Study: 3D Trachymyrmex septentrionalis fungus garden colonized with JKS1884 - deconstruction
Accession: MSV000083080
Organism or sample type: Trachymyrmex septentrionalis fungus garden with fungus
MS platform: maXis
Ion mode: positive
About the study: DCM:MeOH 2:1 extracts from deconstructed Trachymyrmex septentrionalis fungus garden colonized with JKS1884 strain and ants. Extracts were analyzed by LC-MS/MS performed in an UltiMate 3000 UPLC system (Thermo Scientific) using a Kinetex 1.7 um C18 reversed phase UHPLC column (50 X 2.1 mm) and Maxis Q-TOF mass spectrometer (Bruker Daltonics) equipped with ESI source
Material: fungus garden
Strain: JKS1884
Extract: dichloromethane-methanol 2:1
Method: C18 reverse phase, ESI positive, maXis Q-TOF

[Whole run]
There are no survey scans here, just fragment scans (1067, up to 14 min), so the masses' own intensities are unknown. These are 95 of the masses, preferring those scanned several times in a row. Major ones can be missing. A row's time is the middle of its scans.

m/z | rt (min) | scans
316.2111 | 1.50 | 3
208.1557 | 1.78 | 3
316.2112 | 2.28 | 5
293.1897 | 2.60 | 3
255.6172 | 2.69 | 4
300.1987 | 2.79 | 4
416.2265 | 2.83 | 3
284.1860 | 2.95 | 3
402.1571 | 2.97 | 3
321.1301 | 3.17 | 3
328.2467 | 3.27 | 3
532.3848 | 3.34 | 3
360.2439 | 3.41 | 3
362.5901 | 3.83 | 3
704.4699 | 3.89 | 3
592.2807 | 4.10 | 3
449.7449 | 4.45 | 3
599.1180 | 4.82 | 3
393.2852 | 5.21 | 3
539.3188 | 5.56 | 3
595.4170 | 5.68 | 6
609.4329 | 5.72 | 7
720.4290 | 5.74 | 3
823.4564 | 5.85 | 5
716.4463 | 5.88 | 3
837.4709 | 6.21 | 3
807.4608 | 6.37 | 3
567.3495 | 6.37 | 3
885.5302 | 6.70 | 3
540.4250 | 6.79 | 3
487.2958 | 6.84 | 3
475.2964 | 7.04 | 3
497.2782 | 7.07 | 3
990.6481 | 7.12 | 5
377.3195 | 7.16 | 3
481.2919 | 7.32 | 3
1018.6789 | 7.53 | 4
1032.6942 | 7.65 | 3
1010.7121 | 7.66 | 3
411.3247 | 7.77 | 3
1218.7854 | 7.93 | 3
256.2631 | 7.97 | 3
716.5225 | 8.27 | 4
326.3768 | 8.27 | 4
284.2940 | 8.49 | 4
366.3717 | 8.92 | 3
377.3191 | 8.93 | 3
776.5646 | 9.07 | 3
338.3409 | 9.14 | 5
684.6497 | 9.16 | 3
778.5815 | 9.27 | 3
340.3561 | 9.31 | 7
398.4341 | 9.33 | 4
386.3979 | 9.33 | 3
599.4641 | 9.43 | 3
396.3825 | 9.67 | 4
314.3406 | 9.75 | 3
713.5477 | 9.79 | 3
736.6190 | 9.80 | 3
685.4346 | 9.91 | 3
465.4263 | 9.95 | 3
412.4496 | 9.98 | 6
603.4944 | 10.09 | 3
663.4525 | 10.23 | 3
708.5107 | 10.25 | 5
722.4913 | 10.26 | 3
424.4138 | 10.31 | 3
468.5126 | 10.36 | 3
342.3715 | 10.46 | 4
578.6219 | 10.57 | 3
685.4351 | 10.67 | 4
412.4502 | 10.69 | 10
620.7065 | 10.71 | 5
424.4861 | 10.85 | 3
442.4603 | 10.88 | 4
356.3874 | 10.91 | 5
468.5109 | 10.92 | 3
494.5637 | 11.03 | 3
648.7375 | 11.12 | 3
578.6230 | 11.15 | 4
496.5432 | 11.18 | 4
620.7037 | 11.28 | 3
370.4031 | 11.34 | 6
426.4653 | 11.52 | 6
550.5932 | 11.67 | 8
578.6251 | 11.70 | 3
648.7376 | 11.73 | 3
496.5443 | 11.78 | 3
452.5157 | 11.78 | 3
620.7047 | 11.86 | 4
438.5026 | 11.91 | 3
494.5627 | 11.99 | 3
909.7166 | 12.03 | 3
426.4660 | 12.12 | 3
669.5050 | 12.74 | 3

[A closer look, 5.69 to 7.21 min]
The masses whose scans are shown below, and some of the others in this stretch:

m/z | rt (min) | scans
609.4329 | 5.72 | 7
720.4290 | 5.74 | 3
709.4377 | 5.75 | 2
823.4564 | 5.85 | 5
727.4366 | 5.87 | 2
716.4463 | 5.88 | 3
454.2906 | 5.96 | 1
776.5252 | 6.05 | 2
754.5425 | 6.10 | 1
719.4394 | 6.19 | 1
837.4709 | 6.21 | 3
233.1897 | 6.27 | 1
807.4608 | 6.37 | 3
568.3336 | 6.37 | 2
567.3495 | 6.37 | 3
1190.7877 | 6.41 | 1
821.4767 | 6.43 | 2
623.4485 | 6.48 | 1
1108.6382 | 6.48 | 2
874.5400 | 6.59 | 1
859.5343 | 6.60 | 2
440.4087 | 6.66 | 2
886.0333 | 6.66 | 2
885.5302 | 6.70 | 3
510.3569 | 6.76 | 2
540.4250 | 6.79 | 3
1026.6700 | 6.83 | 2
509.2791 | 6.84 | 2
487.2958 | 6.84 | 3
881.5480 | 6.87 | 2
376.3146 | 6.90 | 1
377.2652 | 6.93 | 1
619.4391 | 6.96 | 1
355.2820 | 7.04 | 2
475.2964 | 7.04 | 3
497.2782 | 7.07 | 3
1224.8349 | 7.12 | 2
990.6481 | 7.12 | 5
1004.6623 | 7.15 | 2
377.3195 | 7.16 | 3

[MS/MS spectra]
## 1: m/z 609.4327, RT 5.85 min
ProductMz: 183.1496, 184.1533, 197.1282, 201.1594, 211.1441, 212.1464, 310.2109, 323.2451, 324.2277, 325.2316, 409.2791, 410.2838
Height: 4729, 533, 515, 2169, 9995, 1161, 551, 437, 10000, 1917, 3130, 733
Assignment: Ion C31H57N6O6+, likely [M+H]+ of C31H56N6O6; structure open. Confidence 0.82.
Structure candidates for C31H56N6O6 [M+H]+, most likely first:
CCC(C)C(NC(=O)C1CCCN1)C(=O)NC(CC(C)C)C(=O)NC(C)(C)C(=O)N1CCCC1C(=O)NC(CO)C(C)C (13%)
none of these (87%)
Fragment ions:
409.2791 C16H37N6O6+
324.2277 C17H30N3O3+
211.1441 C11H19N2O2+
201.1594 C10H21N2O2+
197.1282 C10H17N2O2+
183.1496 C10H19N2O+

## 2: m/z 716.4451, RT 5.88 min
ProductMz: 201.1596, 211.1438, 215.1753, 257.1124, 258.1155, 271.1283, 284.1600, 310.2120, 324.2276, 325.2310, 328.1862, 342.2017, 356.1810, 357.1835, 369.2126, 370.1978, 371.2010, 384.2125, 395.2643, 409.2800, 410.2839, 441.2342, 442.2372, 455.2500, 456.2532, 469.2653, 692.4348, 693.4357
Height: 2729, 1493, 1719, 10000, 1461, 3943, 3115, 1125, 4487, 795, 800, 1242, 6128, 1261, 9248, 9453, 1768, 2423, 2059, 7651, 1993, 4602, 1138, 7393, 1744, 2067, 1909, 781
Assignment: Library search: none. No formula scored well.

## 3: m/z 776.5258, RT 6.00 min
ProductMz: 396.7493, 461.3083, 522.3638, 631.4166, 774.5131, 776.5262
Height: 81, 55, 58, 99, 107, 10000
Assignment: Tentative composition C38H71N7NaO8+. Another ion of the same compound would help confirm this. Confidence 0.85.

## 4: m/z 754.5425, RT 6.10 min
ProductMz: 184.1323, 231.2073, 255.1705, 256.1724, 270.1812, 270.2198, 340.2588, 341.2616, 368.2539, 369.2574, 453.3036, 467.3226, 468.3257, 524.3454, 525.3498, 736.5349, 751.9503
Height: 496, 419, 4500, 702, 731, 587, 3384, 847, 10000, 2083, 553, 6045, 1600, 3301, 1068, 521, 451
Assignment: Tentatively Hypocrin NPDG C, CCCCCCCC(=O)NC(C)(C)C(=O)NCC(=O)NC(CC(C)C)C(=O)NC(C)(C)C(=O)NCC(=O)NC(C(=O)NC(CO)CC(C)C)C(C)CC or a related isomer (C38H71N7O8, [M+H]+). Confidence 0.52. Likely class: Polypeptides.
Fragment ions:
736.5349 C38H70N7O7+ (H2O lost)
524.3454 C26H46N5O6+
467.3226 C24H43N4O5+
453.3036 C18H41N6O7+
368.2539 C19H34N3O4+
270.1812 C13H24N3O3+
255.1705 C13H23N2O3+
231.2073 C12H27N2O2+

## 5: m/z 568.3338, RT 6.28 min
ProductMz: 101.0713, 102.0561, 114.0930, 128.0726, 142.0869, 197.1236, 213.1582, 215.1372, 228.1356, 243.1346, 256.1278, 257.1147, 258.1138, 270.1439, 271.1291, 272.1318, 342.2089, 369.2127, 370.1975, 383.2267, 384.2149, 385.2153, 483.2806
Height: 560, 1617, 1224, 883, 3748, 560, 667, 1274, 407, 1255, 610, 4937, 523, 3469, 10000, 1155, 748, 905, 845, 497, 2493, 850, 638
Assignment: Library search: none. Tentative formulas, best first: C27H46N5O8+ 0.08. Fragments with one fitting formula: 142.0869 C7H12NO2+, 101.0713 C4H9N2O+.

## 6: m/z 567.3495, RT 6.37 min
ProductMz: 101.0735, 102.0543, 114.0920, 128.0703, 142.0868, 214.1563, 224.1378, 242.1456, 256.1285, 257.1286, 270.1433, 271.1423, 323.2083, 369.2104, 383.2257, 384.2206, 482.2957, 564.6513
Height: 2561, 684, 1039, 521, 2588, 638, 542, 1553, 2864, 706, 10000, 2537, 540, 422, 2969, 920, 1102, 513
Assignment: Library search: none. No formula scored well. Fragments with one fitting formula: 142.0868 C7H12NO2+, 114.0920 C6H12NO+, 102.0543 C4H8NO2+.

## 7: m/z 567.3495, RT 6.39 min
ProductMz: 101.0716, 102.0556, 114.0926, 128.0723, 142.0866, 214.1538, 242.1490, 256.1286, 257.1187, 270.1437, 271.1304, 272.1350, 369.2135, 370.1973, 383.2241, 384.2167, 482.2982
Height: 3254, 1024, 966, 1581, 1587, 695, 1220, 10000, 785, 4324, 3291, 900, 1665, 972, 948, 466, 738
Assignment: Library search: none. No formula scored well. Fragments with one fitting formula: 142.0866 C7H12NO2+, 102.0556 C4H8NO2+, 101.0716 C4H9N2O+.

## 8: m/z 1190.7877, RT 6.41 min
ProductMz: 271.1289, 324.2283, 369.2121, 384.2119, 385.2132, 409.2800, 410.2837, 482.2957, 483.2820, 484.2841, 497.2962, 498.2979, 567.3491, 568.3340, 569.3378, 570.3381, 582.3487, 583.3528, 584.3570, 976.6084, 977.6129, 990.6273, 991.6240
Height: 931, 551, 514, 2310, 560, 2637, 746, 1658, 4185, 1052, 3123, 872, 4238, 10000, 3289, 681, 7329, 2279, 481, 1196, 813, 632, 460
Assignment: Tentative composition C59H105N12O13+. What was isolated is the M+1 isotope of that ion.

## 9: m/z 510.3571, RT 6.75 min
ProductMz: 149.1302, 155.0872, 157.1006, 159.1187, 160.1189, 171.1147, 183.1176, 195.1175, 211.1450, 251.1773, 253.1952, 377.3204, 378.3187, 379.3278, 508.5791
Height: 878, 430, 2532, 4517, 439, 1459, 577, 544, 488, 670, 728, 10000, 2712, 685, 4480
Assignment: Tentative composition C32H48NO4+. This scan alone may not settle the call.

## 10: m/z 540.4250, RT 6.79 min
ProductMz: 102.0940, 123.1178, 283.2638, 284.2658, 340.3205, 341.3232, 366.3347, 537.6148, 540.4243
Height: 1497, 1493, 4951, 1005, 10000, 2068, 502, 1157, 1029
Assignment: Ion C31H58NO6+, likely [M+H]+ of C31H57NO6; structure open. Confidence 0.81. Likely class: Fatty Acyls.
Structure candidates for C31H57NO6 [M+H]+, most likely first:
CCCCCCCCCCCCCCCC(=O)OCCN1C(C)(C)CC(OC(=O)CCC(=O)O)CC1(C)C (in silico) (23%)
none of these (77%)
Fragment ions:
540.4243 C31H58NO6+ precursor
340.3205 C21H42NO2+
283.2638 C18H35O2+
123.1178 C9H15+

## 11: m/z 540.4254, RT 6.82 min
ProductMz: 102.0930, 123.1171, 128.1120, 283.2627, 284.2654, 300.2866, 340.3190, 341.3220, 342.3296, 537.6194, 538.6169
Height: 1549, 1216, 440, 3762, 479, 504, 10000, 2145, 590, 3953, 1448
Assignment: Tentative composition C31H58NO6+. This scan alone may not settle the call.

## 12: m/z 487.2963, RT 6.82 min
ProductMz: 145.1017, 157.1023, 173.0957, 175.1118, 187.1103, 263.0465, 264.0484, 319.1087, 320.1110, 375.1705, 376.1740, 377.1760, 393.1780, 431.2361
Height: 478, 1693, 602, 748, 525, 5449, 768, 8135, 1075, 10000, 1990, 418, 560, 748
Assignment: Tentatively CC(C)(C)c1cc2c(c(C(C)(C)C)c1)OP(=O)(O)Oc1c(cc(C(C)(C)C)cc1C(C)(C)C)C2 (C29H43O4P, [M+H]+). Confidence 0.56.
Structure candidates for C29H43O4P [M+H]+, most likely first:
CC(C)(C)c1cc2c(c(C(C)(C)C)c1)OP(=O)(O)Oc1c(cc(C(C)(C)C)cc1C(C)(C)C)C2 (56%)
none of these (44%)
Fragment ions:
431.2361 C25H36O4P+ (C4H8 lost)
375.1705 C21H28O4P+
319.1087 C17H20O4P+
263.0465 C13H12O4P+
175.1118 C12H15O+
173.0957 C12H13O+
157.1023 C12H13+
145.1017 C11H13+

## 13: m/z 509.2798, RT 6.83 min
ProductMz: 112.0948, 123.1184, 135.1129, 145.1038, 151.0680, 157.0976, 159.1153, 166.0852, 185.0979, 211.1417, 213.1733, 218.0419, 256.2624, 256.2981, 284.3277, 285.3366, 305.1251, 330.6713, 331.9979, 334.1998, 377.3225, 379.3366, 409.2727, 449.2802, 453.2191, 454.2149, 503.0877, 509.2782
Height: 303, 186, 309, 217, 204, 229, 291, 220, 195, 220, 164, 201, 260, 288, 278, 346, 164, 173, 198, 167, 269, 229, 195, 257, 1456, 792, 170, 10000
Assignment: Appears at about the same time as scan 12, and the two masses fit one molecule, C29H43O4P, as [M+H]+ there and [M+Na]+ here. So this ion is probably C29H43NaO4P+.

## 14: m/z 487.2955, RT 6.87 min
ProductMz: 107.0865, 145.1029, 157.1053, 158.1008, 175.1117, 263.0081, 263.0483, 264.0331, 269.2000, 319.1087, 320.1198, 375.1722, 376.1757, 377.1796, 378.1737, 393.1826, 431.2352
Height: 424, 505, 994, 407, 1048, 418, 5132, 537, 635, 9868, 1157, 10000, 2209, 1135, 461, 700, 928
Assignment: Tentatively CC(C)(C)c1cc2c(c(C(C)(C)C)c1)OP(=O)(O)Oc1c(cc(C(C)(C)C)cc1C(C)(C)C)C2 (C29H43O4P, [M+H]+). Confidence 0.55.
Structure candidates for C29H43O4P [M+H]+, most likely first:
CC(C)(C)c1cc2c(c(C(C)(C)C)c1)OP(=O)(O)Oc1c(cc(C(C)(C)C)cc1C(C)(C)C)C2 (55%)
none of these (45%)
Fragment ions:
431.2352 C25H36O4P+ (C4H8 lost)
375.1722 C21H28O4P+
319.1087 C17H20O4P+
175.1117 C12H15O+
107.0865 C8H11+

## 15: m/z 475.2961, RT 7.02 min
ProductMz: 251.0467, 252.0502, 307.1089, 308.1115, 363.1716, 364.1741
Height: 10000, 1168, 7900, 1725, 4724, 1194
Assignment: Ion C28H44O4P+, likely [M+H]+ of C28H43O4P; structure open. Confidence 0.90. Likely class: Organic phosphoric acids and derivatives.
Fragment ions:
363.1716 C20H28O4P+
307.1089 C16H20O4P+
251.0467 C12H12O4P+

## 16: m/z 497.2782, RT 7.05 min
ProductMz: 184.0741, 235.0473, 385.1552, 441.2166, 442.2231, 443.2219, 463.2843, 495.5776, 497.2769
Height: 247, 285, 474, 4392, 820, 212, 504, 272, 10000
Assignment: Appears at about the same time as scan 15, and the two masses fit one molecule, C28H43O4P, as [M+H]+ there and [M+Na]+ here. That would make the ion C28H43NaO4P+.
Fragment ions:
497.2769 C28H43NaO4P+ precursor
442.2231 C24H36NaO4P+•
441.2166 C24H35NaO4P+ (C4H8 lost)
385.1552 C20H27NaO4P+

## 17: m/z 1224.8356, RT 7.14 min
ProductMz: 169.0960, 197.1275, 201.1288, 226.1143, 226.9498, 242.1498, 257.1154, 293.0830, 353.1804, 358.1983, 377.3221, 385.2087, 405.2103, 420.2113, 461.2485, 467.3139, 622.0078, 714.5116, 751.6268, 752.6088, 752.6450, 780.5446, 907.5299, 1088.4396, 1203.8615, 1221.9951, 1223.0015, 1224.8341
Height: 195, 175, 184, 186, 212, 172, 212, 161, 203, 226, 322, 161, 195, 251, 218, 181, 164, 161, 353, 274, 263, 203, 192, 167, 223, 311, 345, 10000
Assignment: Tentatively CC=CCC(C)C(O)C1C(=O)NC(CC)C(=O)N(C)CC(=O)N(C)C(C(C)CC)C(=O)NC(C(C)C)C(=O)N(C)C(CC(C)C)C(=O)NC(C)C(=O)NC(C)C(=O)N(C)C(CC(C)C)C(=O)N(C)C(CC(C)C)C(=O)N(C)C(C(C)C)C(=O)N1C or a related isomer (C62H111N11O12, [M+Na]+). This scan alone may not settle the call. Confidence 0.51.
Fragment ions:
1224.8341 C62H111N11NaO12+ precursor
242.1498 C11H20N3O3+

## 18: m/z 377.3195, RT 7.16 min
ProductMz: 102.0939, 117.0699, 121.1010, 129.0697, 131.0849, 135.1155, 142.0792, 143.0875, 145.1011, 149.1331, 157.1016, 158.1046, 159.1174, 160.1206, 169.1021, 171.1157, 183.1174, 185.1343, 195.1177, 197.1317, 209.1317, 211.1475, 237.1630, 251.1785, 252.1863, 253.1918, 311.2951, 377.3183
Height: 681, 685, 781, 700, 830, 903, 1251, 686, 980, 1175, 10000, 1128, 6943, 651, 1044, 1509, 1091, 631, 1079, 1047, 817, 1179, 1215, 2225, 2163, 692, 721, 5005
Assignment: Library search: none. Tentative formulas, best first: C28H41+ 0.73. Assuming C28H41+: peaks explained: 251.1785 C19H23+, 237.1630 C18H21+, 211.1475 C16H19+, 209.1317 C16H17+, 197.1317 C15H17+, 195.1177 C15H15+, 183.1174 C14H15+, 169.1021 C13H13+, 159.1174 C12H15+, 157.1016 C12H13+, 149.1331 C11H17+, 145.1011 C11H13+, 131.0849 C10H11+, 129.0697 C10H9+, 121.1010 C9H13+, 117.0699 C9H9+.

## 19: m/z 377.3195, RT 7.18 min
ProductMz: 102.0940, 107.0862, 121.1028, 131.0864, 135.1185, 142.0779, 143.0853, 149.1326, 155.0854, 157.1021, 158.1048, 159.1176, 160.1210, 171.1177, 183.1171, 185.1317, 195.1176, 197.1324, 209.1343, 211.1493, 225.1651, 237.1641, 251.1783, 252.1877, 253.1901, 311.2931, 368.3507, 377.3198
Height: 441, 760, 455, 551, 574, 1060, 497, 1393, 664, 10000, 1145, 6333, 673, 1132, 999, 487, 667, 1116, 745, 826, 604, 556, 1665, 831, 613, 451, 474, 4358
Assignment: Tentative composition C28H41+. Confidence 0.75.
Fragment ions:
377.3198 C28H41+ precursor
237.1641 C18H21+
225.1651 C17H21+
211.1493 C16H19+
197.1324 C15H17+
195.1176 C15H15+
183.1171 C14H15+
171.1177 C13H15+
159.1176 C12H15+
157.1021 C12H13+
155.0854 C12H11+
149.1326 C11H17+
143.0853 C11H11+
142.0779 C11H10+•
131.0864 C10H11+
107.0862 C8H11+

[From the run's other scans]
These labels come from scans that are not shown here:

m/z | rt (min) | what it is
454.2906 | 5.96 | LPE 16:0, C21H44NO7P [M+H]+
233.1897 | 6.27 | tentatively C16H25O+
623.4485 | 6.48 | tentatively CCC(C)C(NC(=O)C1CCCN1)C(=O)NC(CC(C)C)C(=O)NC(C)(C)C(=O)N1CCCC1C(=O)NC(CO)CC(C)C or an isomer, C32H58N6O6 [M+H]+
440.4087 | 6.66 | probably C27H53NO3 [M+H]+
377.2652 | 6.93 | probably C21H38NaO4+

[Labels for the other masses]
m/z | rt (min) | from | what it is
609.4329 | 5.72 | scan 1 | probably C31H56N6O6 [M+H]+
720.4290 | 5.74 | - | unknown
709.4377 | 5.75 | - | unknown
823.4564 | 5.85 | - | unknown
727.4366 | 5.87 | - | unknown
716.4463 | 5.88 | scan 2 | unknown
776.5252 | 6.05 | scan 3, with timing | probably [M+Na]+ of the molecule that gives 754.5425 (tentatively Hypocrin NPDG C or an isomer)
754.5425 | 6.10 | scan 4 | tentatively Hypocrin NPDG C or an isomer, C38H71N7O8 [M+H]+
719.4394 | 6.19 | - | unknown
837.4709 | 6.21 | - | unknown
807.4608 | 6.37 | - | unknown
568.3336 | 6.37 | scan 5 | unknown
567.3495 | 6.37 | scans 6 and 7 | unknown
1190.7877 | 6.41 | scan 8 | perhaps an isotope peak of C59H105N12O13+
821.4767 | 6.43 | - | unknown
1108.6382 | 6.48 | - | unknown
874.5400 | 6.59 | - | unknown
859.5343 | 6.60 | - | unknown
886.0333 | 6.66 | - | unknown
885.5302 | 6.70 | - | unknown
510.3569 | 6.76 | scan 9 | tentatively C32H48NO4+
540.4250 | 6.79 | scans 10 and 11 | probably C31H57NO6 [M+H]+
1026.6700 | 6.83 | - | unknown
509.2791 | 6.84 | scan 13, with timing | probably [M+Na]+ of the molecule that gives 487.2958 (C29H43O4P), usually a lab contaminant
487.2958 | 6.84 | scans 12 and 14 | tentatively CC(C)(C)c1cc2c(c(C(C)(C)C)c1)OP(=O)(O)Oc1c(cc(C(C)(C)C)cc1C(C)(C)C)C2, C29H43O4P [M+H]+, usually a lab contaminant
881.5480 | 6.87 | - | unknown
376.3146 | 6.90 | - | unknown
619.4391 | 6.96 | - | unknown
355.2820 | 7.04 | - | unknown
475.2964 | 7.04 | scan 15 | probably C28H43O4P [M+H]+
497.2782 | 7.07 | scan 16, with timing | probably [M+Na]+ of the molecule that gives 475.2964 (C28H43O4P)
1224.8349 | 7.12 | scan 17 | tentatively CC=CCC(C)C(O)C1C(=O)NC(CC)C(=O)N(C)CC(=O)N(C)C(C(C)CC)C(=O)NC(C(C)C)C(=O)N(C)C(CC(C)C)C(=O)NC(C)C(=O)NC(C)C(=O)N(C)C(CC(C)C)C(=O)N(C)C(CC(C)C)C(=O)N(C)C(C(C)C)C(=O)N1C or an isomer, C62H111N11O12 [M+Na]+
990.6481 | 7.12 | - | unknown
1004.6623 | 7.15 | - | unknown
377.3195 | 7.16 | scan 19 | tentatively C28H41+

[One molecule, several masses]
- At 6.10 min, 2 masses probably come from one molecule, tentatively Hypocrin NPDG C or an isomer (C38H71N7O8): 754.5425 [M+H]+ and 776.5252 [M+Na]+.
- At 6.84 min, 2 masses probably come from one molecule, tentatively CC(C)(C)c1cc2c(c(C(C)(C)C)c1)OP(=O)(O)Oc1c(cc(C(C)(C)C)cc1C(C)(C)C)C2 (C29H43O4P), usually a lab contaminant: 487.2958 [M+H]+ and 509.2791 [M+Na]+.
- At 7.04 min, 2 masses probably come from one molecule, C28H43O4P: 475.2964 [M+H]+ and 497.2782 [M+Na]+.